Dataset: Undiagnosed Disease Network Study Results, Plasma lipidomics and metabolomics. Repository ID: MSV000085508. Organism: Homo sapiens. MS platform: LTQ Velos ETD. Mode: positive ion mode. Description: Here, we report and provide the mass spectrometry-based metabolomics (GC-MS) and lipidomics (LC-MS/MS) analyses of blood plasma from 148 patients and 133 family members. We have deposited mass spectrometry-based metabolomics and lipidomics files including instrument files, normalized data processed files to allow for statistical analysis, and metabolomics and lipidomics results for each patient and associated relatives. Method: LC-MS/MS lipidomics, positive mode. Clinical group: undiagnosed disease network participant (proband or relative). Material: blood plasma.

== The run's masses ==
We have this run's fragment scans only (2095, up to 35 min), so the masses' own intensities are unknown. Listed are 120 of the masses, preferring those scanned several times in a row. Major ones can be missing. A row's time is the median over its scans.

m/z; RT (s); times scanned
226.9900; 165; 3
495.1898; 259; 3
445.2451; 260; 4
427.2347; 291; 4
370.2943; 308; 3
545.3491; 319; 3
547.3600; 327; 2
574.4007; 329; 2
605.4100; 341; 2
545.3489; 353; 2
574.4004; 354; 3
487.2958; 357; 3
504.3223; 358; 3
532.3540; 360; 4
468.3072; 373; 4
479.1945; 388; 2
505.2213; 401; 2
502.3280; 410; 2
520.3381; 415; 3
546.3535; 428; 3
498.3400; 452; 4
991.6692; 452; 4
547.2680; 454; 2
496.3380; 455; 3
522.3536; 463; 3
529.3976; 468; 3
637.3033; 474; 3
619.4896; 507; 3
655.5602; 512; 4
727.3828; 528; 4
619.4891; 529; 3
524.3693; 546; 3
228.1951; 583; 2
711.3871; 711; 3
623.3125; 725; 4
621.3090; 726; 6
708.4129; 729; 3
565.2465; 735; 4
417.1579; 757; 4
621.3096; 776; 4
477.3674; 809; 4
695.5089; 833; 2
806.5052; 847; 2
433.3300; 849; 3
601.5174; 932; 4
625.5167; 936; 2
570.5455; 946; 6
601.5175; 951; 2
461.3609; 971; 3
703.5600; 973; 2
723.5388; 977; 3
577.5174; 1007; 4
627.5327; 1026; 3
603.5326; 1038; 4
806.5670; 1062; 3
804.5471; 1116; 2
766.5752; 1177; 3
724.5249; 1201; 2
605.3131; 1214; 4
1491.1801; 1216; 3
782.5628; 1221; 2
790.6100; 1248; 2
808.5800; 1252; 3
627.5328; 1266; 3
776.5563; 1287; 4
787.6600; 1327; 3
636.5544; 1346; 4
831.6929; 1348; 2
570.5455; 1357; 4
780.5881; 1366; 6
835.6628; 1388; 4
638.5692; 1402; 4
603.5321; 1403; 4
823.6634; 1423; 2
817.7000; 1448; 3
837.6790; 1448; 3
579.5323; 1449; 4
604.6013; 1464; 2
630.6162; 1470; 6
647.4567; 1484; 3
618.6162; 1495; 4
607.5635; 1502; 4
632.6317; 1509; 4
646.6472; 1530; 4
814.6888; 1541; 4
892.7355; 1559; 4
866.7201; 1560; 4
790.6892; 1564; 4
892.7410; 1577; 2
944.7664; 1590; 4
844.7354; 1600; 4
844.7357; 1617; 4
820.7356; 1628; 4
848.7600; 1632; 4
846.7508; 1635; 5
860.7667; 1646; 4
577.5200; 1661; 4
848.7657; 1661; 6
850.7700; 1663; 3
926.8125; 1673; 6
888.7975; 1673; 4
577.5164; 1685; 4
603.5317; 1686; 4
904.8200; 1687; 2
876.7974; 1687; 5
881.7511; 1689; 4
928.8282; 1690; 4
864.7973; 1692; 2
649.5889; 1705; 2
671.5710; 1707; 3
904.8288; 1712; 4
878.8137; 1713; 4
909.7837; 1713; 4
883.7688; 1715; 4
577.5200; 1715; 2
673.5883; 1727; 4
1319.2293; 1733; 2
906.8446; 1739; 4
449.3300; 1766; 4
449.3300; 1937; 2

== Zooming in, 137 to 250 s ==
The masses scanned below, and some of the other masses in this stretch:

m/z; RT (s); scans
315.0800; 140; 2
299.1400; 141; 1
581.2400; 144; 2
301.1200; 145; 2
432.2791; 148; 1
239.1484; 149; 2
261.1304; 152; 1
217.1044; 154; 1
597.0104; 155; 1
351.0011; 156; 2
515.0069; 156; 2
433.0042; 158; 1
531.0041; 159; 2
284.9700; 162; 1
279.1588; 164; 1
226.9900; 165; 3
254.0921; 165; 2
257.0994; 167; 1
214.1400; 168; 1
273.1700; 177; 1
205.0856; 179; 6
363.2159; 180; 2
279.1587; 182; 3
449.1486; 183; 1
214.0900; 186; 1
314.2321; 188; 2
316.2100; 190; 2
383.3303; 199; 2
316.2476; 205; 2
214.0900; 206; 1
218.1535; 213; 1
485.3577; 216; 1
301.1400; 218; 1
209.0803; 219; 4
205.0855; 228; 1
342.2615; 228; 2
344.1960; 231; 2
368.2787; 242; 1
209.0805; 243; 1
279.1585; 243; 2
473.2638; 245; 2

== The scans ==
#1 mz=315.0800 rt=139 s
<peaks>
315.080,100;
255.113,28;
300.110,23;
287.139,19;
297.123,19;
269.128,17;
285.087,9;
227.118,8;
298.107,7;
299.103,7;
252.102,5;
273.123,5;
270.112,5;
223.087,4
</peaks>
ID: Ion formula probably C10H16N2NaO8+. This ion alone may not settle the call.

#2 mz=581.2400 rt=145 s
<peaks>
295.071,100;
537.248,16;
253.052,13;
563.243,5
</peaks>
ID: Ion formula probably C33H33N4O6+. Likely class: Tetrapyrroles and derivatives. A better scan would help confirm this.
Fragment ions: 537.248 C32H33N4O4+ (CO2 lost); 295.071 C16H11N2O4+

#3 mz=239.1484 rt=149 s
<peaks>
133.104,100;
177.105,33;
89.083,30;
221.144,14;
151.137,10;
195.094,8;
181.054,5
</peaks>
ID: Ion formula C10H23O6+; adduct and structure open. A better scan would help confirm this. Some main peaks are unassigned, so the spectrum may be mixed.

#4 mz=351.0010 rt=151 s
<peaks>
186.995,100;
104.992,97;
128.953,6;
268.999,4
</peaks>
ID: Probably not a sample metabolite as such: salt cluster ion, C8H12O8Na5+.

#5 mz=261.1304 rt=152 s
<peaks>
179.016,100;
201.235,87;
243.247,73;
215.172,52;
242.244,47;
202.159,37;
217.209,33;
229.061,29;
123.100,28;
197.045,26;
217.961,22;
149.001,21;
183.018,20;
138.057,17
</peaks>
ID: Ion formula probably C10H22NaO6+. This ion alone may not settle the call.

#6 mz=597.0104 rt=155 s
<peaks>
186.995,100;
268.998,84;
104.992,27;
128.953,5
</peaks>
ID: Probably not a sample metabolite as such: salt cluster ion, C14H21O14Na8+.

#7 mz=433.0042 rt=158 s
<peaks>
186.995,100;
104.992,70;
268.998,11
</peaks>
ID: Probably not a sample metabolite as such: salt cluster ion, C10H15O10Na6+.

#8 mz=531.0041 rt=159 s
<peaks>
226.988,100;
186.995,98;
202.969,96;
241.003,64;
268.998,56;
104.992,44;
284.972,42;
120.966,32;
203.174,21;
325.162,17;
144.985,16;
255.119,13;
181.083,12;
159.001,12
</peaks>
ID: Reads as inorganic or metal-containing ion. A better scan would help confirm this.

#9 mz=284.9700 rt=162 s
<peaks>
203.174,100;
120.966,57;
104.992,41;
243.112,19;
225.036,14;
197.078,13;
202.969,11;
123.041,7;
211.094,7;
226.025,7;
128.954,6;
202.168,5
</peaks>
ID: Probably not a sample metabolite as such: salt cluster ion, C6H9O6Na3K+.

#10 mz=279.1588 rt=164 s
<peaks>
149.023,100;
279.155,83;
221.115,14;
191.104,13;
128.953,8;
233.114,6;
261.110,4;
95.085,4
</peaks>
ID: C16H23O4+; most likely C16H22O4 as [M+H]+. No structure assigned. Likely class: Benzene and substituted derivatives. A better scan would help confirm this.
Fragment ions: 149.023 C8H5O3+ (C8H18O lost); 95.085 C7H11+ (C9H12O4 lost)

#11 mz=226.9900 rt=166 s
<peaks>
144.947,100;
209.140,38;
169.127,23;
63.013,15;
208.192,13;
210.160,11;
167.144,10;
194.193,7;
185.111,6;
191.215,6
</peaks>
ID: Reads as inorganic or metal-containing ion. A better scan would help confirm this.

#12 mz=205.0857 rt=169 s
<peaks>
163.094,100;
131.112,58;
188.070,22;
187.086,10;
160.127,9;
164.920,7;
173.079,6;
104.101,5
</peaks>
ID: Ion formula probably C12H13O3+. A better scan would help confirm this. Some main peaks are unassigned, so the spectrum may be mixed.

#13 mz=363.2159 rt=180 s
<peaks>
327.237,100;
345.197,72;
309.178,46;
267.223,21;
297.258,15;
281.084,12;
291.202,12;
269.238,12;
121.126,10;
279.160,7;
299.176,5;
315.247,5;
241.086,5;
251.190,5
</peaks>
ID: Ion formula C21H31O5+; adduct and structure open. A better scan would help confirm this. Some main peaks are unassigned, so the spectrum may be mixed.

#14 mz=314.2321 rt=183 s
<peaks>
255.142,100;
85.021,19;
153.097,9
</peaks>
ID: Ion formula probably C17H32NO4+. A better scan would help confirm this. Some main peaks are unassigned, so the spectrum may be mixed.

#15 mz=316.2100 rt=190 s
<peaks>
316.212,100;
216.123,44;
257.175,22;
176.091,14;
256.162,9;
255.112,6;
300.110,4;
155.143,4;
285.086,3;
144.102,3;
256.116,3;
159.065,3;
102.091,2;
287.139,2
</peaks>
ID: C16H30NO5+; most likely C16H29NO5 as [M+H]+. No structure assigned.
Possible structures for C16H29NO5 [M+H]+ (probability): COC(=O)CCC(=O)OCCN1C(C)(C)CC(O)CC1(C)C: 0.37; C=C(CC(=O)OC)OOCCN1C(C)(C)CC(O)CC1(C)C: 0.17; not listed: 0.46
Fragment ions: 316.212 C16H30NO5+ precursor; 257.175 C14H25O4+ (C2H5NO lost); 216.123 C10H18NO4+ (C6H12O lost); 176.091 C7H14NO4+ (C9H16O lost); 159.065 C7H11O4+ (C9H19NO lost); 155.143 C10H19O+ (C6H11NO4 lost); 144.102 C7H14NO2+ (C9H16O3 lost); 102.091 C5H12NO+

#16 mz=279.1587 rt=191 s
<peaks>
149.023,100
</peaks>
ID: C16H23O4+; most likely C16H22O4 as [M+H]+. No structure assigned. Likely class: Benzene and substituted derivatives.
Possible structures for C16H22O4 [M+H]+ (probability): Dibutyl phthalate, CCCCOC(=O)c1ccccc1C(=O)OCCCC: 0.18; Diisobutyl phthalate, CC(C)COC(=O)c1ccccc1C(=O)OCC(C)C: 0.05; Octyl hydrogen phthalate, CCCCCCCCOC(=O)c1ccccc1C(=O)O: 0.04; not listed: 0.73
Fragment ions: 149.023 C8H5O3+ (C8H18O lost)

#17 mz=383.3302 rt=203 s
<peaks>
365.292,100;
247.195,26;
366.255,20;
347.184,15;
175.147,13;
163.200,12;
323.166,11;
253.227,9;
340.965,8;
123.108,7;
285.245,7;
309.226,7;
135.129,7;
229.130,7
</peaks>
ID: Ion formula probably C27H43O+. A better scan would help confirm this.

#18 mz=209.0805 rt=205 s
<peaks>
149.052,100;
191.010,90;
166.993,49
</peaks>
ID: Ion formula probably C11H13O4+. A better scan would help confirm this. Some main peaks are unassigned, so the spectrum may be mixed.

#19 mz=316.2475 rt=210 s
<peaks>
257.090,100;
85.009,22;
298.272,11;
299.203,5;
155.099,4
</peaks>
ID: Ion formula C17H34NO4+; adduct and structure open. A better scan would help confirm this. Some main peaks are unassigned, so the spectrum may be mixed.

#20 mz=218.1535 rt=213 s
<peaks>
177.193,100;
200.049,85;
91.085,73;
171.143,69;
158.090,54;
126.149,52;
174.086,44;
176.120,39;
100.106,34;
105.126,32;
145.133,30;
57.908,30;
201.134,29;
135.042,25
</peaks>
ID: Ion formula probably C14H20NO+. A better scan would help confirm this. Some main peaks are unassigned, so the spectrum may be mixed.

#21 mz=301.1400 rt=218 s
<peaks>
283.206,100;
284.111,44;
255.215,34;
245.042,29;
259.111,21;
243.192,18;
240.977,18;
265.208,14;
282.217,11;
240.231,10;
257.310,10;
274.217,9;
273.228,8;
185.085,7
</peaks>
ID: Ion formula C16H22NaO4+; adduct and structure open. This ion alone may not settle the call.

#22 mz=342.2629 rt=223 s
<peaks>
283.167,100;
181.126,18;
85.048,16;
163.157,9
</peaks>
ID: Ion formula probably C19H36NO4+. A better scan would help confirm this. Some main peaks are unassigned, so the spectrum may be mixed.

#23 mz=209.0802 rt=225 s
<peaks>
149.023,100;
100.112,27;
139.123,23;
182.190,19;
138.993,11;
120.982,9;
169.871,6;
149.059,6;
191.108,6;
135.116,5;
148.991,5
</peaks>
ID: Ion formula probably C11H13O4+.
Fragment ions: 149.059 C9H9O2+ (C2H4O2 lost); 149.023 C8H5O3+ (C3H8O lost)

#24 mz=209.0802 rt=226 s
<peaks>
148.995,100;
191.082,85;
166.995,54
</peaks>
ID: Probably not a sample metabolite as such: calcium adduct ion, CaC5H17N2O4+. A better scan would help confirm this.

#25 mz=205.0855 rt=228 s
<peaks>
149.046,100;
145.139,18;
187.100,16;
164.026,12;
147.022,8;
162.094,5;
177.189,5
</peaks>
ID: Ion formula probably C12H13O3+. A better scan would help confirm this. Some main peaks are unassigned, so the spectrum may be mixed.

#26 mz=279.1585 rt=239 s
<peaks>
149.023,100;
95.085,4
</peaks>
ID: C16H23O4+; most likely C16H22O4 as [M+H]+. No structure assigned. Likely class: Benzene and substituted derivatives.
Fragment ions: 149.023 C8H5O3+ (C8H18O lost); 95.085 C7H11+ (C9H12O4 lost)

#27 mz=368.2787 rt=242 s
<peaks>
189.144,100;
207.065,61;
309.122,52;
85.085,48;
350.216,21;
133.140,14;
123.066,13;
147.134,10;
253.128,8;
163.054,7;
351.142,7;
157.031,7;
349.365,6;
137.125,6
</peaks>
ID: Ion formula probably C21H38NO4+. A better scan would help confirm this. Some main peaks are unassigned, so the spectrum may be mixed.

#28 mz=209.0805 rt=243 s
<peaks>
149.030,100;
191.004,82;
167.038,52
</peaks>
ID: Ion formula probably C11H13O4+. A better scan would help confirm this. Some main peaks are unassigned, so the spectrum may be mixed.

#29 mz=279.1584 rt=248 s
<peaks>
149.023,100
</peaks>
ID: C16H23O4+; most likely C16H22O4 as [M+H]+. No structure assigned. Likely class: Benzene and substituted derivatives. A better scan would help confirm this.
Possible structures for C16H22O4 [M+H]+ (probability): Dibutyl phthalate, CCCCOC(=O)c1ccccc1C(=O)OCCCC: 0.25; Diisobutyl phthalate, CC(C)COC(=O)c1ccccc1C(=O)OCC(C)C: 0.06; Octyl hydrogen phthalate, CCCCCCCCOC(=O)c1ccccc1C(=O)O: 0.05; not listed: 0.64
Fragment ions: 149.023 C8H5O3+ (C8H18O lost)

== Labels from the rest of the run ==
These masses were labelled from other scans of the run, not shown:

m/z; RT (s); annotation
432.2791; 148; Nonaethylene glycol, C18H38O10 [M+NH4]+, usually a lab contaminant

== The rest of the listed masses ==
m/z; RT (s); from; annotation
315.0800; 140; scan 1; tentatively C10H16N2NaO8+
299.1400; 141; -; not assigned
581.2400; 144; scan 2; tentatively C33H33N4O6+
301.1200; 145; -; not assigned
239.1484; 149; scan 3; probably C10H23O6+ (the spectrum may be mixed)
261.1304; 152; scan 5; tentatively C10H22NaO6+
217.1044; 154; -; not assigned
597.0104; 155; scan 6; probably a salt cluster ion
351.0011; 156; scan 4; probably a salt cluster ion
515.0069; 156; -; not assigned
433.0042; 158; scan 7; probably a salt cluster ion
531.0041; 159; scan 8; probably an inorganic or metal-containing ion
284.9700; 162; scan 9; probably a salt cluster ion
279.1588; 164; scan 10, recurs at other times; probably C16H22O4 [M+H]+ (perhaps background, or a peak's tail)
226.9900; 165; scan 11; probably an inorganic or metal-containing ion
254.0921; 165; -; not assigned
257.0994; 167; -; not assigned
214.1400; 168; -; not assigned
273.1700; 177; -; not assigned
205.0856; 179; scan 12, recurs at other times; tentatively C12H13O3+ (the spectrum may be mixed) (perhaps background, or a peak's tail)
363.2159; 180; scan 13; probably C21H31O5+ (the spectrum may be mixed)
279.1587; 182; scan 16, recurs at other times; probably C16H22O4 [M+H]+ (perhaps background, or a peak's tail)
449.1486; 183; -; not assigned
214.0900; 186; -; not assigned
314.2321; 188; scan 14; tentatively C17H32NO4+ (the spectrum may be mixed)
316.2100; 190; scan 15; probably C16H29NO5 [M+H]+
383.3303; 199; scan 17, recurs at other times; tentatively C27H43O+ (perhaps background, or a peak's tail)
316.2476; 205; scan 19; probably C17H34NO4+ (the spectrum may be mixed)
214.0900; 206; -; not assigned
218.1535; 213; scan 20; tentatively C14H20NO+ (the spectrum may be mixed)
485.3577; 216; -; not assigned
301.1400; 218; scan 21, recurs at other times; probably C16H22NaO4+ (perhaps background, or a peak's tail)
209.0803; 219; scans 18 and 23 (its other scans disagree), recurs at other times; tentatively C11H13O4+ (the spectrum may be mixed) (perhaps background, or a peak's tail)
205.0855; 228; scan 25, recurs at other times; tentatively C12H13O3+ (the spectrum may be mixed) (perhaps background, or a peak's tail)
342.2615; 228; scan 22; tentatively C19H36NO4+ (the spectrum may be mixed)
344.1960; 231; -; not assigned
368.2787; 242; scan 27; tentatively C21H38NO4+ (the spectrum may be mixed)
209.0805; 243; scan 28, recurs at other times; tentatively C11H13O4+ (the spectrum may be mixed) (perhaps background, or a peak's tail)
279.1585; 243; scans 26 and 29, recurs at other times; probably C16H22O4 [M+H]+ (perhaps background, or a peak's tail)
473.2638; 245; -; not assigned